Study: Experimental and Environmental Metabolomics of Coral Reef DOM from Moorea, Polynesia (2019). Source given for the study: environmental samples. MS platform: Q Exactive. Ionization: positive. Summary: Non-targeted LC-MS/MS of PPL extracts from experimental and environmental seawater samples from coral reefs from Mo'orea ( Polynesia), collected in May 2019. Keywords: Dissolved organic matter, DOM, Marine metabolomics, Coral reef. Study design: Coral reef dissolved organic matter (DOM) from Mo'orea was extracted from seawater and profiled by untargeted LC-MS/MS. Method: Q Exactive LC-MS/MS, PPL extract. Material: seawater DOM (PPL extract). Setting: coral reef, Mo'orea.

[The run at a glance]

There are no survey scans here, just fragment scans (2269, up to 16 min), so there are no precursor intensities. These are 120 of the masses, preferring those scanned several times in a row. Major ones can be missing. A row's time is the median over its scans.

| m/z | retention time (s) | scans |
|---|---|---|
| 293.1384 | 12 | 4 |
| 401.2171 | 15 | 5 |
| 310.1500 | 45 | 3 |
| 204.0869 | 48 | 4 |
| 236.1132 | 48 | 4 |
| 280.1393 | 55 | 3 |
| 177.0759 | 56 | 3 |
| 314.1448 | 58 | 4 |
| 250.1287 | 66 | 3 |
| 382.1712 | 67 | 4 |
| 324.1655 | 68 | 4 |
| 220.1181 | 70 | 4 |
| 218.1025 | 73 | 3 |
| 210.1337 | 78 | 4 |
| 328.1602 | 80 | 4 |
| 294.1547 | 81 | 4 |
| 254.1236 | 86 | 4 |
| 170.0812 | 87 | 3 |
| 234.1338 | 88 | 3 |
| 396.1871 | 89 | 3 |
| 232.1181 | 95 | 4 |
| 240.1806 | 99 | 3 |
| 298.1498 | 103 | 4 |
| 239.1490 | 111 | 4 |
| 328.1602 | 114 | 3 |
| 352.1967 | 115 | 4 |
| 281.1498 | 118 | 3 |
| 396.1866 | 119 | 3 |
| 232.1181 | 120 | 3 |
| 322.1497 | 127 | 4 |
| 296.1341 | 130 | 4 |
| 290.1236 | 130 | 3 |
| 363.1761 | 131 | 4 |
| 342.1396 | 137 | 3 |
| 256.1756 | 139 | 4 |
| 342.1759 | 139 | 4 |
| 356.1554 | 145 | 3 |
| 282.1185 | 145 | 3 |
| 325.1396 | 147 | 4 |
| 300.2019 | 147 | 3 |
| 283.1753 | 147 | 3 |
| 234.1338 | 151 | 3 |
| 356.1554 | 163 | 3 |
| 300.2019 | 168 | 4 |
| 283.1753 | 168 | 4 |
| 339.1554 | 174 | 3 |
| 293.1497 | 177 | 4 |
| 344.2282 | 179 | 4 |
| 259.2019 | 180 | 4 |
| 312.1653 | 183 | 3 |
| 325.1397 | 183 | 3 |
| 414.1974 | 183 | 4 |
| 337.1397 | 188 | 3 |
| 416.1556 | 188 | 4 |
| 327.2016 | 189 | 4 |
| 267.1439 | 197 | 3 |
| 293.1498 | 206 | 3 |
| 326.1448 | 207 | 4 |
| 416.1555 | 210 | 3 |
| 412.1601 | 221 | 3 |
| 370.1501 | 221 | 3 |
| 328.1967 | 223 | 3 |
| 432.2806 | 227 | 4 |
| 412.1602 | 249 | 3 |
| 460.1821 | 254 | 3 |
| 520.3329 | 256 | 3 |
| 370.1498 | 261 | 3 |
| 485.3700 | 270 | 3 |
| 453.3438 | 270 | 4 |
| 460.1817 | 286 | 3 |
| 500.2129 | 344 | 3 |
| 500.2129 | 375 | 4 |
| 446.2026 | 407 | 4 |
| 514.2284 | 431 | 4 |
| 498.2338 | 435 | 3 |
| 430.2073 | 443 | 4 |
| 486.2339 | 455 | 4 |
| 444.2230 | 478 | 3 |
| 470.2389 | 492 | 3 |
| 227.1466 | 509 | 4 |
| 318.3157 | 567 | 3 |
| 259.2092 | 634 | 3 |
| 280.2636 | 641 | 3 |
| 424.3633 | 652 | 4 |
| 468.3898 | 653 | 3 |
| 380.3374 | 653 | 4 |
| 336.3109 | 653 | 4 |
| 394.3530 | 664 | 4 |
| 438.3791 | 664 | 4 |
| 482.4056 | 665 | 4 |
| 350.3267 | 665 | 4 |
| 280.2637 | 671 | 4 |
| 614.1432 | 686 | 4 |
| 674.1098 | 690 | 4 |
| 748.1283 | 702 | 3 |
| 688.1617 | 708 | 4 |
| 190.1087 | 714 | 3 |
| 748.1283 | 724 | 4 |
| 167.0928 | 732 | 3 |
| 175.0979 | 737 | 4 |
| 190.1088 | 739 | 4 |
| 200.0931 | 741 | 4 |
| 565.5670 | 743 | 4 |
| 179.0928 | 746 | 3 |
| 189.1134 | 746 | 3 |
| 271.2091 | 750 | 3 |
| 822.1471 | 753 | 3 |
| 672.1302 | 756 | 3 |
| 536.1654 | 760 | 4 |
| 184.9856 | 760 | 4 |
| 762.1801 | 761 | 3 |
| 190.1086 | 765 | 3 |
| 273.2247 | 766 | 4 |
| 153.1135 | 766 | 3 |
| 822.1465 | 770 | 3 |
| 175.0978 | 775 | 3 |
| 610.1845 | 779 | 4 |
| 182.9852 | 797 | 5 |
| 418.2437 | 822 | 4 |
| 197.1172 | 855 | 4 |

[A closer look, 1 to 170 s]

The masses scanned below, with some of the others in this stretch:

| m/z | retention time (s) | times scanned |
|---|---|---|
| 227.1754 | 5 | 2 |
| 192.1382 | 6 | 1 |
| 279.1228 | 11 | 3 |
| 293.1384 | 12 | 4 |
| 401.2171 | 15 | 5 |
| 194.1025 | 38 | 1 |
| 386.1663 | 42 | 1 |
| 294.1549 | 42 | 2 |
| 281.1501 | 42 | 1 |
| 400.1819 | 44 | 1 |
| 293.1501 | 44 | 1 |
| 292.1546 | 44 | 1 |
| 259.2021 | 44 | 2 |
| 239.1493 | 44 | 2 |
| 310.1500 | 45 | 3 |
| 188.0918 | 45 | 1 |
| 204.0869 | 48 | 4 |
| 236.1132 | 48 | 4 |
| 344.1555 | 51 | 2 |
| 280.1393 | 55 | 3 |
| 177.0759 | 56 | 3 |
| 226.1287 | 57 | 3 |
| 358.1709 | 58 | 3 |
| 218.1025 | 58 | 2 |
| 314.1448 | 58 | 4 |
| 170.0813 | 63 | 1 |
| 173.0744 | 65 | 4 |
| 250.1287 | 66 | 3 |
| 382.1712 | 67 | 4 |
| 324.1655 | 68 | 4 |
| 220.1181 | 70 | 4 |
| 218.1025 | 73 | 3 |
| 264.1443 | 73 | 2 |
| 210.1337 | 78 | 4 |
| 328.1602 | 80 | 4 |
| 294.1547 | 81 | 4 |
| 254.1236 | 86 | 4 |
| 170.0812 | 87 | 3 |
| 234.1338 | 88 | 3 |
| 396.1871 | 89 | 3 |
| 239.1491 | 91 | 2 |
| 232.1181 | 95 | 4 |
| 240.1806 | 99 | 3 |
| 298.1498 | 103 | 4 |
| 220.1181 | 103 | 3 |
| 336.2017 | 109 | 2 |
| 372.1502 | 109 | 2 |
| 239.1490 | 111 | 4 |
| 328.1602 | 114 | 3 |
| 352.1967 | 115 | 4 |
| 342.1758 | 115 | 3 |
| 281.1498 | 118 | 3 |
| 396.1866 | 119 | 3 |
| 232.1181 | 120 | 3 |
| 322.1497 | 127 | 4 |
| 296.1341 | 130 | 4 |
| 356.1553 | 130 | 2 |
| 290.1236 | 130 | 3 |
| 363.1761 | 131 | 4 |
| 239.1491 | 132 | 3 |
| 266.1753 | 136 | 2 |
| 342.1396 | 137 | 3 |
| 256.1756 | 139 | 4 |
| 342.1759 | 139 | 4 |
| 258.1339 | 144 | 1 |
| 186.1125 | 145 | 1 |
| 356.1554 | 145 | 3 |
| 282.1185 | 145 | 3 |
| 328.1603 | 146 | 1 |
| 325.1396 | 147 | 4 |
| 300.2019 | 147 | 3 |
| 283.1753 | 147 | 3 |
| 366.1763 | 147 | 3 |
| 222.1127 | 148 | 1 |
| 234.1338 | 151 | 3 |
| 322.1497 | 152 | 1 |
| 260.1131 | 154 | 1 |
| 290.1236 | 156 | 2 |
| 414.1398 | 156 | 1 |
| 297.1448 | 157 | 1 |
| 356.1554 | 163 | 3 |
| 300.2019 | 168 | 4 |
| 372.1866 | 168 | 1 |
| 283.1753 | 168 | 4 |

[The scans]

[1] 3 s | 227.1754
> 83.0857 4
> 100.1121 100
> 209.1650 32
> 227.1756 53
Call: Ion formula C12H23N2O2+; adduct and structure open. Estimated probability 1.00.
Annotated peaks: 100.1121 C6H14N+ | 209.1650 C12H21N2O+ (loss of H2O) | 227.1756 C12H23N2O2+ (precursor)

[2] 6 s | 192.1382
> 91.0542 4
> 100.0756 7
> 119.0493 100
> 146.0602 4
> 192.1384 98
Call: Ion formula C12H18NO+; adduct and structure open. Estimated probability 1.00. Class: Benzene and substituted derivatives.
Annotated peaks: 100.0756 C5H10NO+ (loss of C7H8) | 119.0493 C8H7O+ (loss of C4H11N) | 192.1384 C12H18NO+ (precursor)

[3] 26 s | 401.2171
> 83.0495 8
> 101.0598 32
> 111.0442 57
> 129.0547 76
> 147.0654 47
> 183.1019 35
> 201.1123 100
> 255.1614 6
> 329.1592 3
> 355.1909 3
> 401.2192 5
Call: Ion formula C20H33O8+; adduct and structure open. Estimated probability 1.00. Class: Carboxylic acids and derivatives.
Annotated peaks: 83.0495 C5H7O+ | 101.0598 C5H9O2+ | 111.0442 C6H7O2+ | 129.0547 C6H9O3+ | 147.0654 C6H11O4+ | 183.1019 C10H15O3+ | 201.1123 C10H17O4+ | 401.2192 C20H33O8+ (precursor)

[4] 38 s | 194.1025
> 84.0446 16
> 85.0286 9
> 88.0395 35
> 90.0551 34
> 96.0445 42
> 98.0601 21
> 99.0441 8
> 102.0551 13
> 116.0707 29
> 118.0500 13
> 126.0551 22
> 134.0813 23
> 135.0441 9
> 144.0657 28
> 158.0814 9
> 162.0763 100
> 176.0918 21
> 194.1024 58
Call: Ion formula C7H16NO5+; adduct and structure open. Estimated probability 1.00. Class: Organooxygen compounds.
Annotated peaks: 84.0446 C4H6NO+ | 85.0286 C4H5O2+ | 88.0395 C3H6NO2+ | 90.0551 C3H8NO2+ | 96.0445 C5H6NO+ | 98.0601 C5H8NO+ | 99.0441 C5H7O2+ | 102.0551 C4H8NO2+ (loss of C3H8O3) | 116.0707 C5H10NO2+ (loss of C2H6O3) | 118.0500 C4H8NO3+ (loss of C3H8O2) | 126.0551 C6H8NO2+ | 134.0813 C5H12NO3+ (loss of C2H4O2) | 144.0657 C6H10NO3+ | 158.0814 C7H12NO3+ (loss of 2 H2O) | 162.0763 C6H12NO4+ (loss of CH4O) | 176.0918 C7H14NO4+ (loss of H2O) | 194.1024 C7H16NO5+ (precursor)

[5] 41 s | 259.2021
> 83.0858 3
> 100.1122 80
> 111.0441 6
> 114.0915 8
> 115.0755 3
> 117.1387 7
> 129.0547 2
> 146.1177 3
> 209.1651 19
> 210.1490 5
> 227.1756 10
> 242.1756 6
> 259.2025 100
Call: C13H27N2O3+; most likely C13H26N2O3 as [M+H]+. No structure assigned. Estimated probability 0.99. Class: Fatty Acyls.
Annotated peaks: 83.0858 C6H11+ | 100.1122 C6H14N+ | 111.0441 C6H7O2+ | 114.0915 C6H12NO+ | 117.1387 C6H17N2+ | 209.1651 C12H21N2O+ | 210.1490 C12H20NO2+ | 227.1756 C12H23N2O2+ (loss of CH4O) | 242.1756 C13H24NO3+ (loss of NH3) | 259.2025 C13H27N2O3+ (precursor)
Chance of each structure for C13H26N2O3 [M+H]+: 0.45 methyl 6-(6-aminohexylamino)-6-oxohexanoate, COC(=O)CCCCC(=O)NCCCCCCN | 0.18 7-(6-aminohexylamino)-7-oxoheptanoic acid, NCCCCCCNC(=O)CCCCCC(=O)O | 0.37 something else

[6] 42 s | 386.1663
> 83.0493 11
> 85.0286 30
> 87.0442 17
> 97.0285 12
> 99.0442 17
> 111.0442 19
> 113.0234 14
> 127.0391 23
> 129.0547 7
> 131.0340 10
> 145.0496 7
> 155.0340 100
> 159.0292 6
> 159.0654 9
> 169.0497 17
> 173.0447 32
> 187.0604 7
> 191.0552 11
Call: C14H28NO11+; most likely C14H24O11 as [M+NH4]+. No structure assigned. Estimated probability 1.00. Class: Organooxygen compounds.
Annotated peaks: 83.0493 C5H7O+ | 85.0286 C4H5O2+ | 87.0442 C4H7O2+ | 97.0285 C5H5O2+ | 99.0442 C5H7O2+ | 111.0442 C6H7O2+ | 113.0234 C5H5O3+ | 127.0391 C6H7O3+ | 129.0547 C6H9O3+ | 131.0340 C5H7O4+ | 145.0496 C6H9O4+ | 155.0340 C7H7O4+ | 159.0292 C6H7O5+ | 159.0654 C7H11O4+ | 169.0497 C8H9O4+ | 173.0447 C7H9O5+ | 187.0604 C8H11O5+ | 191.0552 C7H11O6+

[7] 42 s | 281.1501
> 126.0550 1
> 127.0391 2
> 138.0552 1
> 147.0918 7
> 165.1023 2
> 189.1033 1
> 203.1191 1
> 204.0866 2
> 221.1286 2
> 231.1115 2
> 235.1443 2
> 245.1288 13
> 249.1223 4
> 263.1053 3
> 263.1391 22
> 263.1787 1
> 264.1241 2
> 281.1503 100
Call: Ion formula C14H21N2O4+; adduct and structure open. Estimated probability 0.99.
Annotated peaks: 126.0550 C6H8NO2+ | 127.0391 C6H7O3+ | 138.0552 C7H8NO2+ | 147.0918 C9H11N2+ | 165.1023 C9H13N2O+ | 189.1033 C11H13N2O+ (loss of C3H8O3) | 221.1286 C12H17N2O2+ (loss of C2H4O2) | 235.1443 C13H19N2O2+ (loss of CH2O2) | 245.1288 C14H17N2O2+ (loss of 2 H2O) | 263.1391 C14H19N2O3+ (loss of H2O) | 264.1241 C14H18NO4+ (loss of NH3) | 281.1503 C14H21N2O4+ (precursor)

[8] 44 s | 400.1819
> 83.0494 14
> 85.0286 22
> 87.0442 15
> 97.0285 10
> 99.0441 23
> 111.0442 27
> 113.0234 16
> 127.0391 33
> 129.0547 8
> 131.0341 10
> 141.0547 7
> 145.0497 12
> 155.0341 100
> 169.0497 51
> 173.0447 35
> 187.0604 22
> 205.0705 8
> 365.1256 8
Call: C15H30NO11+; most likely C15H26O11 as [M+NH4]+. No structure assigned. Estimated probability 0.99. Class: Organooxygen compounds.
Annotated peaks: 83.0494 C5H7O+ | 85.0286 C4H5O2+ | 87.0442 C4H7O2+ | 97.0285 C5H5O2+ | 99.0441 C5H7O2+ | 111.0442 C6H7O2+ | 113.0234 C5H5O3+ | 127.0391 C6H7O3+ | 129.0547 C6H9O3+ | 131.0341 C5H7O4+ | 141.0547 C7H9O3+ | 145.0497 C6H9O4+ | 155.0341 C7H7O4+ | 169.0497 C8H9O4+ | 173.0447 C7H9O5+ | 187.0604 C8H11O5+ | 205.0705 C8H13O6+

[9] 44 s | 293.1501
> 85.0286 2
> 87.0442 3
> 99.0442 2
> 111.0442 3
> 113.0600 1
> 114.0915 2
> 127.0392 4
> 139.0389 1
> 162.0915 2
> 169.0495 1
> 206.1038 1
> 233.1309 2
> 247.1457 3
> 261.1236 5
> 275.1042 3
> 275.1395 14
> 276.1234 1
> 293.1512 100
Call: Tentative composition C15H21N2O4+. Estimated probability 0.59.
Annotated peaks: 85.0286 C4H5O2+ | 87.0442 C4H7O2+ | 99.0442 C5H7O2+ | 111.0442 C6H7O2+ | 113.0600 C6H9O2+ | 114.0915 C6H12NO+ | 127.0392 C6H7O3+ | 139.0389 C7H7O3+ | 162.0915 C10H12NO+ | 169.0495 C8H9O4+ | 261.1236 C14H17N2O3+ (loss of CH4O) | 275.1395 C15H19N2O3+ (loss of H2O) | 276.1234 C15H18NO4+ (loss of NH3) | 293.1512 C15H21N2O4+ (precursor)

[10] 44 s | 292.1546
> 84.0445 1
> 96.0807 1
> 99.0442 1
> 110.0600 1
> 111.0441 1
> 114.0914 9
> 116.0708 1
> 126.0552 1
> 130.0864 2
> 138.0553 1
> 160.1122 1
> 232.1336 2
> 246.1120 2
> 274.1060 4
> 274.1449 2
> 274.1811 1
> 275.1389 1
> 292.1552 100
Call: Ion formula C16H22NO4+; adduct and structure open. Estimated probability 0.97.
Annotated peaks: 84.0445 C4H6NO+ | 96.0807 C6H10N+ | 99.0442 C5H7O2+ | 110.0600 C6H8NO+ | 111.0441 C6H7O2+ | 114.0914 C6H12NO+ | 116.0708 C5H10NO2+ | 126.0552 C6H8NO2+ | 130.0864 C6H12NO2+ | 138.0553 C7H8NO2+ | 160.1122 C11H14N+ | 232.1336 C14H18NO2+ (loss of C2H4O2) | 246.1120 C14H16NO3+ (loss of C2H6O) | 274.1449 C16H20NO3+ (loss of H2O) | 292.1552 C16H22NO4+ (precursor)

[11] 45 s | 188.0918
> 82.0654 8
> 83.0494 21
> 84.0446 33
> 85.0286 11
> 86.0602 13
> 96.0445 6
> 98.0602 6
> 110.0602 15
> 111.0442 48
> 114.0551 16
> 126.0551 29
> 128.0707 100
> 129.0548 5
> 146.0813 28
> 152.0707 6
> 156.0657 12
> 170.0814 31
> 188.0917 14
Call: Ion formula C8H14NO4+; adduct and structure open. Estimated probability 1.00. Class: Organooxygen compounds.
Annotated peaks: 82.0654 C5H8N+ | 83.0494 C5H7O+ | 84.0446 C4H6NO+ | 85.0286 C4H5O2+ | 86.0602 C4H8NO+ | 96.0445 C5H6NO+ (loss of C3H8O3) | 98.0602 C5H8NO+ (loss of C3H6O3) | 110.0602 C6H8NO+ (loss of C2H6O3) | 111.0442 C6H7O2+ (loss of C2H7NO2) | 114.0551 C5H8NO2+ (loss of C3H6O2) | 126.0551 C6H8NO2+ (loss of C2H6O2) | 128.0707 C6H10NO2+ (loss of C2H4O2) | 129.0548 C6H9O3+ (loss of C2H5NO) | 146.0813 C6H12NO3+ (loss of C2H2O) | 152.0707 C8H10NO2+ (loss of 2 H2O) | 156.0657 C7H10NO3+ (loss of CH4O) | 170.0814 C8H12NO3+ (loss of H2O) | 188.0917 C8H14NO4+ (precursor)

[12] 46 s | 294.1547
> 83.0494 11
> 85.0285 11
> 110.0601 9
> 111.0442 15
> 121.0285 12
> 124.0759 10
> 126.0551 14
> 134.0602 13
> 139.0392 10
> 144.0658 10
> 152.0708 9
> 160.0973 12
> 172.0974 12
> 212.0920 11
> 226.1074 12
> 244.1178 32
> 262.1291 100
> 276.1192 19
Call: C12H24NO7+; most likely C12H23NO7 as [M+H]+. No structure assigned. Estimated probability 0.96.
Annotated peaks: 83.0494 C5H7O+ | 85.0285 C4H5O2+ | 110.0601 C6H8NO+ | 111.0442 C6H7O2+ | 121.0285 C7H5O2+ | 124.0759 C7H10NO+ | 126.0551 C6H8NO2+ | 134.0602 C8H8NO+ | 139.0392 C7H7O3+ | 144.0658 C6H10NO3+ | 152.0708 C8H10NO2+ | 160.0973 C7H14NO3+ | 172.0974 C8H14NO3+ | 212.0920 C10H14NO4+ | 226.1074 C11H16NO4+ | 244.1178 C11H18NO5+ | 262.1291 C11H20NO6+ (loss of CH4O)

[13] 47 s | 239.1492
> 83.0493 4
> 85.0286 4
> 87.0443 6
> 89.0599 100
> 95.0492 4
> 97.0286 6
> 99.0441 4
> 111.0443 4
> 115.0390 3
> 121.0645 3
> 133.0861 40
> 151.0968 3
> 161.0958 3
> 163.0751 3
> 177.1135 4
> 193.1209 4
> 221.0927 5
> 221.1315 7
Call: [M+H]+ of C10H22O6, probably pentaethylene glycol, OCCOCCOCCOCCOCCO. Estimated probability 0.81. Class: Organooxygen compounds.
Annotated peaks: 85.0286 C4H5O2+ | 87.0443 C4H7O2+ | 89.0599 C4H9O2+ | 97.0286 C5H5O2+ | 111.0443 C6H7O2+ | 133.0861 C6H13O3+
Chance of each structure for C10H22O6 [M+H]+: 0.81 pentaethylene glycol, OCCOCCOCCOCCOCCO | 0.19 something else

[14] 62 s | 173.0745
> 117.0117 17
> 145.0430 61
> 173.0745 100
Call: C7H13N2OS+; most likely C7H12N2OS as [M+H]+. No structure assigned. Estimated probability 0.92.
Annotated peaks: 117.0117 C3H5N2OS+ (loss of C4H8) | 145.0430 C5H9N2OS+ (loss of C2H4) | 173.0745 C7H13N2OS+ (precursor)

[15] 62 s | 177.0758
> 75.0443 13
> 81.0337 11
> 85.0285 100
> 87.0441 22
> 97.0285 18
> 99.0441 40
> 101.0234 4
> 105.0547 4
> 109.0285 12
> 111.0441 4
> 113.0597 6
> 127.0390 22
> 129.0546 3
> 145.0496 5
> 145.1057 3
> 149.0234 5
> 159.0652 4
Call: Ion formula C7H13O5+; adduct and structure open. May be an in-source fragment. Estimated probability 1.00.
Annotated peaks: 75.0443 C3H7O2+ | 81.0337 C5H5O+ | 85.0285 C4H5O2+ (loss of C3H8O3) | 87.0441 C4H7O2+ (loss of C3H6O3) | 97.0285 C5H5O2+ | 99.0441 C5H7O2+ (loss of C2H6O3) | 101.0234 C4H5O3+ (loss of C3H8O2) | 105.0547 C4H9O3+ (loss of C3H4O2) | 109.0285 C6H5O2+ | 113.0597 C6H9O2+ (loss of CH2O2 + H2O) | 127.0390 C6H7O3+ | 145.0496 C6H9O4+ (loss of CH4O) | 159.0652 C7H11O4+ (loss of H2O)

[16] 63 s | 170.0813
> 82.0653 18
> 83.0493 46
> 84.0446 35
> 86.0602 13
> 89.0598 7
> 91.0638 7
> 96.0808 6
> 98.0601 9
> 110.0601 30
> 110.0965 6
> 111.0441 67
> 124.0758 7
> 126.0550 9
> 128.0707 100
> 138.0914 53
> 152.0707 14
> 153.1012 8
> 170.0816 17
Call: Ion formula C8H12NO3+; adduct and structure open. May be an in-source fragment. Estimated probability 1.00.
Annotated peaks: 82.0653 C5H8N+ (loss of C3H4O3) | 83.0493 C5H7O+ (loss of C3H5NO2) | 84.0446 C4H6NO+ (loss of C4H6O2) | 86.0602 C4H8NO+ (loss of C4H4O2) | 89.0598 C4H9O2+ (loss of C4H3NO) | 96.0808 C6H10N+ (loss of C2H2O3) | 98.0601 C5H8NO+ (loss of C3H4O2) | 110.0601 C6H8NO+ (loss of C2H4O2) | 111.0441 C6H7O2+ (loss of C2H5NO) | 124.0758 C7H10NO+ (loss of CH2O2) | 126.0550 C6H8NO2+ (loss of C2H4O) | 128.0707 C6H10NO2+ (loss of C2H2O) | 152.0707 C8H10NO2+ (loss of H2O) | 170.0816 C8H12NO3+ (precursor)

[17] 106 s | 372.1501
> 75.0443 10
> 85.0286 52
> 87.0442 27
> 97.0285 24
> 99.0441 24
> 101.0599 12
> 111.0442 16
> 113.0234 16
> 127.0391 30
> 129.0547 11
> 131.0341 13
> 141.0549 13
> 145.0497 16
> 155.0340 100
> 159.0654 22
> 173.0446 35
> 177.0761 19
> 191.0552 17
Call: Tentatively COC1OC(C(=O)O)C(OC2OC(C)C(O)C(O)C2O)C(O)C1O or a related isomer (C13H22O11, [M+NH4]+). Estimated probability 0.51. Class: Organooxygen compounds.
Annotated peaks: 75.0443 C3H7O2+ | 85.0286 C4H5O2+ | 87.0442 C4H7O2+ | 97.0285 C5H5O2+ | 99.0441 C5H7O2+ | 101.0599 C5H9O2+ | 111.0442 C6H7O2+ | 113.0234 C5H5O3+ | 127.0391 C6H7O3+ | 129.0547 C6H9O3+ | 131.0341 C5H7O4+ | 141.0549 C7H9O3+ | 145.0497 C6H9O4+ | 155.0340 C7H7O4+ | 159.0654 C7H11O4+ | 173.0446 C7H9O5+ | 177.0761 C7H13O5+ | 191.0552 C7H11O6+

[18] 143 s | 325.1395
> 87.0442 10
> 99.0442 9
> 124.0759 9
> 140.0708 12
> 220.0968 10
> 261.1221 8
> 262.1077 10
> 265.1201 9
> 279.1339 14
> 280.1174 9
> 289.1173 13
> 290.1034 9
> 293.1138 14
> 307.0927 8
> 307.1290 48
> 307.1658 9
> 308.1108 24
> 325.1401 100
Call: Ion formula C15H21N2O6+; adduct and structure open. Estimated probability 0.99.
Annotated peaks: 87.0442 C4H7O2+ | 99.0442 C5H7O2+ | 124.0759 C7H10NO+ | 140.0708 C7H10NO2+ | 220.0968 C12H14NO3+ | 262.1077 C14H16NO4+ (loss of CH5NO2) | 279.1339 C14H19N2O4+ (loss of CH2O2) | 280.1174 C14H18NO5+ (loss of CH3NO) | 290.1034 C15H16NO5+ (loss of H2O + NH3) | 293.1138 C14H17N2O5+ (loss of CH4O) | 307.1290 C15H19N2O5+ (loss of H2O) | 325.1401 C15H21N2O6+ (precursor)

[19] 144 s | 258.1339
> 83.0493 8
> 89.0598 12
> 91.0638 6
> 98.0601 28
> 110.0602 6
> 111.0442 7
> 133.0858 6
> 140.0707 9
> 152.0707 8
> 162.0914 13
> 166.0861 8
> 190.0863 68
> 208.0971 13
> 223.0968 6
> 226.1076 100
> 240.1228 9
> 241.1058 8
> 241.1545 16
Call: Ion formula C12H20NO5+; adduct and structure open. Estimated probability 1.00.
Annotated peaks: 83.0493 C5H7O+ | 89.0598 C4H9O2+ | 98.0601 C5H8NO+ | 110.0602 C6H8NO+ | 111.0442 C6H7O2+ | 133.0858 C6H13O3+ | 140.0707 C7H10NO2+ | 152.0707 C8H10NO2+ | 162.0914 C10H12NO+ | 166.0861 C9H12NO2+ (loss of C3H8O3) | 190.0863 C11H12NO2+ | 208.0971 C11H14NO3+ | 223.0968 C12H15O4+ (loss of H2O + NH3) | 226.1076 C11H16NO4+ (loss of CH4O) | 240.1228 C12H18NO4+ (loss of H2O)

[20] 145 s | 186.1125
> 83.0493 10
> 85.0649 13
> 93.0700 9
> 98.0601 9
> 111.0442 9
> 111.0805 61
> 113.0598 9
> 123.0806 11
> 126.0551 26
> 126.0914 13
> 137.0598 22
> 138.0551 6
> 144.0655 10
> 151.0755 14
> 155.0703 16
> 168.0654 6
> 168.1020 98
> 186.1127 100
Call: Ion formula C9H16NO3+; adduct and structure open. Estimated probability 1.00.
Annotated peaks: 83.0493 C5H7O+ | 85.0649 C5H9O+ | 93.0700 C7H9+ (loss of C2H7NO3) | 98.0601 C5H8NO+ (loss of C4H8O2) | 111.0442 C6H7O2+ (loss of C3H9NO) | 111.0805 C7H11O+ (loss of C2H5NO2) | 113.0598 C6H9O2+ (loss of C3H7NO) | 123.0806 C8H11O+ (loss of CH5NO2) | 126.0551 C6H8NO2+ (loss of C3H8O) | 126.0914 C7H12NO+ (loss of C2H4O2) | 137.0598 C8H9O2+ | 138.0551 C7H8NO2+ | 144.0655 C6H10NO3+ (loss of C3H6) | 151.0755 C9H11O2+ (loss of H2O + NH3) | 155.0703 C8H11O3+ (loss of CH5N) | 168.1020 C9H14NO2+ (loss of H2O) | 186.1127 C9H16NO3+ (precursor)

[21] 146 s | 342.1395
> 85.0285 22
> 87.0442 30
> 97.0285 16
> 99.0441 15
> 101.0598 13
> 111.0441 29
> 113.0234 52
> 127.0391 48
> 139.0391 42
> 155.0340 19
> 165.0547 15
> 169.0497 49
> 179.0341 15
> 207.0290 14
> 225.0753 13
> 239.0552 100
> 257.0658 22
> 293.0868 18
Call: C12H24NO10+; most likely C12H20O10 as [M+NH4]+. No structure assigned. Estimated probability 0.90.
Annotated peaks: 85.0285 C4H5O2+ | 87.0442 C4H7O2+ | 97.0285 C5H5O2+ | 99.0441 C5H7O2+ | 101.0598 C5H9O2+ | 111.0441 C6H7O2+ | 113.0234 C5H5O3+ | 127.0391 C6H7O3+ | 139.0391 C7H7O3+ | 155.0340 C7H7O4+ | 165.0547 C9H9O3+ | 169.0497 C8H9O4+ | 179.0341 C9H7O4+ | 225.0753 C11H13O5+ | 239.0552 C11H11O6+ | 257.0658 C11H13O7+ | 293.0868 C11H17O9+

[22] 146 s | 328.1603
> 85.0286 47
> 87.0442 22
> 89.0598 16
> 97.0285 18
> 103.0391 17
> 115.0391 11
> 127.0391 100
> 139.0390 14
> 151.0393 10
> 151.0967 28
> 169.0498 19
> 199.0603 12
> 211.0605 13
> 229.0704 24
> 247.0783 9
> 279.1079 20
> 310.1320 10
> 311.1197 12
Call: C12H26NO9+; most likely C12H22O9 as [M+NH4]+. No structure assigned. Estimated probability 0.99.
Annotated peaks: 85.0286 C4H5O2+ | 87.0442 C4H7O2+ | 89.0598 C4H9O2+ | 97.0285 C5H5O2+ | 103.0391 C4H7O3+ | 115.0391 C5H7O3+ | 127.0391 C6H7O3+ | 139.0390 C7H7O3+ | 151.0393 C8H7O3+ | 151.0967 C6H15O4+ | 169.0498 C8H9O4+ | 199.0603 C9H11O5+ | 211.0605 C10H11O5+ | 229.0704 C10H13O6+ | 279.1079 C11H19O8+

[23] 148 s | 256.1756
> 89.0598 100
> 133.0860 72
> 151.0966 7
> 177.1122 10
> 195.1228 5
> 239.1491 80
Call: [M+NH4]+ of C10H22O6: pentaethylene glycol, OCCOCCOCCOCCOCCO. Estimated probability 0.91. Class: Organooxygen compounds.
Annotated peaks: 89.0598 C4H9O2+ | 133.0860 C6H13O3+ | 151.0966 C6H15O4+ | 177.1122 C8H17O4+ | 195.1228 C8H19O5+ (loss of C2H7NO) | 239.1491 C10H23O6+ (loss of NH3)
Chance of each structure for C10H22O6 [M+NH4]+: 0.91 pentaethylene glycol, OCCOCCOCCOCCOCCO | 0.09 something else

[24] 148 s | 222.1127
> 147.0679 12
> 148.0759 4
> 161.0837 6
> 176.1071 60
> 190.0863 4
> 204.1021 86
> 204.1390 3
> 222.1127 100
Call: C12H16NO3+; most likely C12H15NO3 as [M+H]+. No structure assigned. Estimated probability 0.92.
Annotated peaks: 147.0679 C9H9NO+• | 148.0759 C9H10NO+ (loss of C3H6O2) | 176.1071 C11H14NO+ (loss of CH2O2) | 190.0863 C11H12NO2+ (loss of CH4O) | 204.1021 C12H14NO2+ (loss of H2O) | 222.1127 C12H16NO3+ (precursor)

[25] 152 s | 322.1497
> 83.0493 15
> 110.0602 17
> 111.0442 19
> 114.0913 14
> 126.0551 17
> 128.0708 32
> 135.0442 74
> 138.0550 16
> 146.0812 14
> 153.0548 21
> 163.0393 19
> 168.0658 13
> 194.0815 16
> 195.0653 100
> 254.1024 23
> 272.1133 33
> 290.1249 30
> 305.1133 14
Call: C13H24NO8+; most likely C13H23NO8 as [M+H]+. No structure assigned. Estimated probability 0.92.
Annotated peaks: 83.0493 C5H7O+ | 110.0602 C6H8NO+ | 111.0442 C6H7O2+ | 114.0913 C6H12NO+ | 126.0551 C6H8NO2+ | 128.0708 C6H10NO2+ | 135.0442 C8H7O2+ | 138.0550 C7H8NO2+ | 146.0812 C6H12NO3+ | 153.0548 C8H9O3+ | 163.0393 C9H7O3+ | 168.0658 C8H10NO3+ | 194.0815 C10H12NO3+ | 195.0653 C10H11O4+ | 254.1024 C12H16NO5+ | 272.1133 C12H18NO6+

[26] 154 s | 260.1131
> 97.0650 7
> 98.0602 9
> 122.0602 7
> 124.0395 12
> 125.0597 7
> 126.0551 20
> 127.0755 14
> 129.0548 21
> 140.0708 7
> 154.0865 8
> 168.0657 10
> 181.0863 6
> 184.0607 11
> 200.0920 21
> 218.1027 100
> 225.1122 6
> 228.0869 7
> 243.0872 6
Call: Ion formula C11H18NO6+; adduct and structure open. Estimated probability 0.91.
Annotated peaks: 97.0650 C6H9O+ | 98.0602 C5H8NO+ | 122.0602 C7H8NO+ | 124.0395 C6H6NO2+ | 125.0597 C7H9O2+ | 126.0551 C6H8NO2+ | 127.0755 C7H11O2+ | 129.0548 C6H9O3+ | 140.0708 C7H10NO2+ | 154.0865 C8H12NO2+ | 168.0657 C8H10NO3+ (loss of C3H8O3) | 181.0863 C10H13O3+ (loss of CH5NO3) | 184.0607 C8H10NO4+ (loss of C3H8O2) | 200.0920 C9H14NO4+ (loss of C2H4O2) | 218.1027 C9H16NO5+ (loss of C2H2O) | 228.0869 C10H14NO5+ (loss of CH4O) | 243.0872 C11H15O6+ (loss of NH3)

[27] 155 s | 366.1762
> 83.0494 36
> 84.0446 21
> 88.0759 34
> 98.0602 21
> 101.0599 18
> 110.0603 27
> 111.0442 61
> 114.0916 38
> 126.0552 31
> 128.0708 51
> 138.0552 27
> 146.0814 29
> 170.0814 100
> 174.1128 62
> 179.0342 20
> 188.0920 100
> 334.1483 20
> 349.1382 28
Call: C15H28NO9+; most likely C15H27NO9 as [M+H]+. No structure assigned. Estimated probability 0.98.
Annotated peaks: 83.0494 C5H7O+ | 84.0446 C4H6NO+ | 88.0759 C4H10NO+ | 98.0602 C5H8NO+ | 101.0599 C5H9O2+ | 110.0603 C6H8NO+ | 111.0442 C6H7O2+ | 114.0916 C6H12NO+ | 126.0552 C6H8NO2+ | 128.0708 C6H10NO2+ | 138.0552 C7H8NO2+ | 146.0814 C6H12NO3+ | 170.0814 C8H12NO3+ | 174.1128 C8H16NO3+ | 179.0342 C9H7O4+ | 188.0920 C8H14NO4+

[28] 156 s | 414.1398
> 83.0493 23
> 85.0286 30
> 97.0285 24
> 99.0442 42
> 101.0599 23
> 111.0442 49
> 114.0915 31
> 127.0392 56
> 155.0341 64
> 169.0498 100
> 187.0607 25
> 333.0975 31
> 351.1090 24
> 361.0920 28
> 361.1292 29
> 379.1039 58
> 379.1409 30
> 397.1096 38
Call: Ion formula C18H24NO10+; adduct and structure open. Estimated probability 0.99.
Annotated peaks: 83.0493 C5H7O+ | 85.0286 C4H5O2+ | 97.0285 C5H5O2+ | 99.0442 C5H7O2+ | 101.0599 C5H9O2+ | 111.0442 C6H7O2+ | 127.0392 C6H7O3+ | 155.0341 C7H7O4+ | 169.0498 C8H9O4+ | 187.0607 C8H11O5+ | 333.0975 C17H17O7+ | 361.0920 C18H17O8+ (loss of 2 H2O + NH3) | 379.1039 C18H19O9+ (loss of H2O + NH3)

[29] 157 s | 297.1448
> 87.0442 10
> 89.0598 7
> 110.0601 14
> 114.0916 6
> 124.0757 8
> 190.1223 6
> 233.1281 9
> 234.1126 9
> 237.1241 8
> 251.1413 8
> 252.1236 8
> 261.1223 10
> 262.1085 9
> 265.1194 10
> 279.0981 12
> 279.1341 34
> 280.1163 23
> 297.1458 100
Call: Ion formula C14H21N2O5+; adduct and structure open. Estimated probability 0.99.
Annotated peaks: 87.0442 C4H7O2+ | 89.0598 C4H9O2+ | 110.0601 C6H8NO+ | 114.0916 C6H12NO+ | 124.0757 C7H10NO+ | 190.1223 C12H16NO+ | 233.1281 C13H17N2O2+ (loss of CH2O2 + H2O) | 234.1126 C13H16NO3+ (loss of CH5NO2) | 237.1241 C12H17N2O3+ (loss of C2H4O2) | 252.1236 C13H18NO4+ (loss of CH3NO) | 262.1085 C14H16NO4+ (loss of H2O + NH3) | 265.1194 C13H17N2O4+ (loss of CH4O) | 279.1341 C14H19N2O4+ (loss of H2O) | 297.1458 C14H21N2O5+ (precursor)

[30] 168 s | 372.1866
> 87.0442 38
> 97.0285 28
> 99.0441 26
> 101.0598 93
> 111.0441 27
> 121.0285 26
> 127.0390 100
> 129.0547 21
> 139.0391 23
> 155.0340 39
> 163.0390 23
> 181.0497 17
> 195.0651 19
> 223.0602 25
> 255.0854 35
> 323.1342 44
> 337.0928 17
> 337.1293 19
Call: C14H30NO10+; most likely C14H26O10 as [M+NH4]+. No structure assigned. Estimated probability 0.90.
Annotated peaks: 87.0442 C4H7O2+ | 97.0285 C5H5O2+ | 99.0441 C5H7O2+ | 101.0598 C5H9O2+ | 111.0441 C6H7O2+ | 121.0285 C7H5O2+ | 127.0390 C6H7O3+ | 129.0547 C6H9O3+ | 139.0391 C7H7O3+ | 155.0340 C7H7O4+ | 163.0390 C9H7O3+ | 181.0497 C9H9O4+ | 195.0651 C10H11O4+ | 323.1342 C13H23O9+

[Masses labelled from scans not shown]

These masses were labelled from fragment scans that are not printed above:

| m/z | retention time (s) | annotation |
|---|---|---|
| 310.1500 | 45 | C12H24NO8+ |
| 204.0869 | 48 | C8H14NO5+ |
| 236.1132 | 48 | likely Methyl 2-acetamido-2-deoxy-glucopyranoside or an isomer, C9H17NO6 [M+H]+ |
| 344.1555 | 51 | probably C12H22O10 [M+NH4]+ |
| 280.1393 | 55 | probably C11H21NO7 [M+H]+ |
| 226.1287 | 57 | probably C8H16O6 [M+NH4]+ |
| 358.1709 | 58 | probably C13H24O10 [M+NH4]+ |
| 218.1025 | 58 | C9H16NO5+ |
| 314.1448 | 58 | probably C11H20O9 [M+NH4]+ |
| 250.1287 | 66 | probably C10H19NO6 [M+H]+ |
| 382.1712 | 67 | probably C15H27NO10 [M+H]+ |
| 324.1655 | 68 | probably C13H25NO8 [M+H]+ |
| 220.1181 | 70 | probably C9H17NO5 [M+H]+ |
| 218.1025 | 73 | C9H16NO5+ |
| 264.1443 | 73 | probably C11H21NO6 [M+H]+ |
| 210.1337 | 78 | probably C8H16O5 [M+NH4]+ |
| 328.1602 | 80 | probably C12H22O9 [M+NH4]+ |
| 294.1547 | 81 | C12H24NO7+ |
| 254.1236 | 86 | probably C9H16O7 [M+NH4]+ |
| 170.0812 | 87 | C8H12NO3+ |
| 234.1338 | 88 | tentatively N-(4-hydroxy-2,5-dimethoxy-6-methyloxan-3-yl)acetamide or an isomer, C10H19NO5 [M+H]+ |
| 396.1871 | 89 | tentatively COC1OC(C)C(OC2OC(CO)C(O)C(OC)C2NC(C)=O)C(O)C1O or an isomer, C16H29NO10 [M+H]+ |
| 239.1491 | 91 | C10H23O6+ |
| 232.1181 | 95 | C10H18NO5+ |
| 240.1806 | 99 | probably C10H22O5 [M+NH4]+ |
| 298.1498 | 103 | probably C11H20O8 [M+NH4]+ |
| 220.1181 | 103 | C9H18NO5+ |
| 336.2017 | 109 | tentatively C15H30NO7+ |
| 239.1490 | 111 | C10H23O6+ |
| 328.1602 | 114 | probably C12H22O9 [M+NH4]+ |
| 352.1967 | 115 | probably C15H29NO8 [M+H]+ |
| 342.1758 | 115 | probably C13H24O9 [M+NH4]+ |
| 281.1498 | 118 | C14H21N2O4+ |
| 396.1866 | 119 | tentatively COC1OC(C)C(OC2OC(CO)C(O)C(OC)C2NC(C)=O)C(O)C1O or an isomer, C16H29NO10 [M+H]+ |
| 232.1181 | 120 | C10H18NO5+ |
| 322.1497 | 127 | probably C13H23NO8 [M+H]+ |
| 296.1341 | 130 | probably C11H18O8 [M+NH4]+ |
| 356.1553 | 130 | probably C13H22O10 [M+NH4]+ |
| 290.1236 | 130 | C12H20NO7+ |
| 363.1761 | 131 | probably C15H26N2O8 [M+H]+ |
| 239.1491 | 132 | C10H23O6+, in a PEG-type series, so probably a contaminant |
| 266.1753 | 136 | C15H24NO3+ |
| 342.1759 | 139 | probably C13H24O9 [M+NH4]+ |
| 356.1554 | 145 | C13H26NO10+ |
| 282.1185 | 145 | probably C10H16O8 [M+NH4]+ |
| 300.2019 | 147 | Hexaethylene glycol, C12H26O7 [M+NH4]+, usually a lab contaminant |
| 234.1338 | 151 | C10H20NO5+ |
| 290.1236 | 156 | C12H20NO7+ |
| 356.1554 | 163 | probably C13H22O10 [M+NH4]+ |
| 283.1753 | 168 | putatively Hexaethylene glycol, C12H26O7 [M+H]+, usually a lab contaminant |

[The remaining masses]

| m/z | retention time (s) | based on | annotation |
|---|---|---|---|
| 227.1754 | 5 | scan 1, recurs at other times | C12H23N2O2+ (perhaps background, or a peak's tail) |
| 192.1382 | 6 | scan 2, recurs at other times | C12H18NO+ (perhaps background, or a peak's tail) |
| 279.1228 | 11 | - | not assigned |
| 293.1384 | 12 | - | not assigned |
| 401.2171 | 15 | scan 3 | C20H33O8+ |
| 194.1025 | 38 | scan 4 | C7H16NO5+ |
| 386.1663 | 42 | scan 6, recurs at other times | probably C14H24O11 [M+NH4]+ (perhaps background, or a peak's tail) |
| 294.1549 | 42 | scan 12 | probably C12H23NO7 [M+H]+ |
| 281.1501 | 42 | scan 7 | C14H21N2O4+ |
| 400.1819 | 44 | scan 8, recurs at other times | probably C15H26O11 [M+NH4]+ (perhaps background, or a peak's tail) |
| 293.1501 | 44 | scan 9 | tentatively C15H21N2O4+ |
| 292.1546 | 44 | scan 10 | C16H22NO4+ |
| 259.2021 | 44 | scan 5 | probably C13H26N2O3 [M+H]+ |
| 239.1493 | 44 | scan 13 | likely pentaethylene glycol, C10H22O6 [M+H]+, usually a lab contaminant |
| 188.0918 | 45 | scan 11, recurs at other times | C8H14NO4+ (perhaps background, or a peak's tail) |
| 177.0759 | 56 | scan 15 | C7H13O5+ |
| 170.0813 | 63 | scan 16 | C8H12NO3+ |
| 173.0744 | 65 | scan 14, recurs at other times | probably C7H12N2OS [M+H]+ (perhaps background, or a peak's tail) |
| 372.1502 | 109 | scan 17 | tentatively COC1OC(C(=O)O)C(OC2OC(C)C(O)C(O)C2O)C(O)C1O or an isomer, C13H22O11 [M+NH4]+ |
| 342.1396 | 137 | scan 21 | probably C12H20O10 [M+NH4]+ |
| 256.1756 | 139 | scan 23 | pentaethylene glycol, C10H22O6 [M+NH4]+, usually a lab contaminant |
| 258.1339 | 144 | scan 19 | C12H20NO5+ |
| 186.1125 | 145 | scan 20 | C9H16NO3+ |
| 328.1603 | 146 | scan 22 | probably C12H22O9 [M+NH4]+ |
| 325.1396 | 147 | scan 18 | C15H21N2O6+ |
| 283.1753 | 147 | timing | probably [M+H]+ of the molecule that gives 300.2019 (Hexaethylene glycol), usually a lab contaminant |
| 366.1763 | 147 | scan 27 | probably C15H27NO9 [M+H]+ |
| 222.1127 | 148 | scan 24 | probably C12H15NO3 [M+H]+ |
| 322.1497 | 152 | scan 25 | probably C13H23NO8 [M+H]+ |
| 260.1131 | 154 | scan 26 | C11H18NO6+ |
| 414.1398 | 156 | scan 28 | C18H24NO10+ |
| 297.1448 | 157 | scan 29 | C14H21N2O5+ |
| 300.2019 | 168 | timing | probably [M+NH4]+ of the molecule that gives 283.1753 (putatively Hexaethylene glycol), usually a lab contaminant |
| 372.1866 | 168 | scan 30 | probably C14H26O10 [M+NH4]+ |

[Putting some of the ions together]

- At 147 s, 2 masses probably come from one molecule, Hexaethylene glycol (C12H26O7), usually a lab contaminant: 300.2019 [M+NH4]+ and 283.1753 [M+H]+.
- At 168 s, 2 masses probably come from one molecule, putatively Hexaethylene glycol (C12H26O7), usually a lab contaminant: 283.1753 [M+H]+ and 300.2019 [M+NH4]+.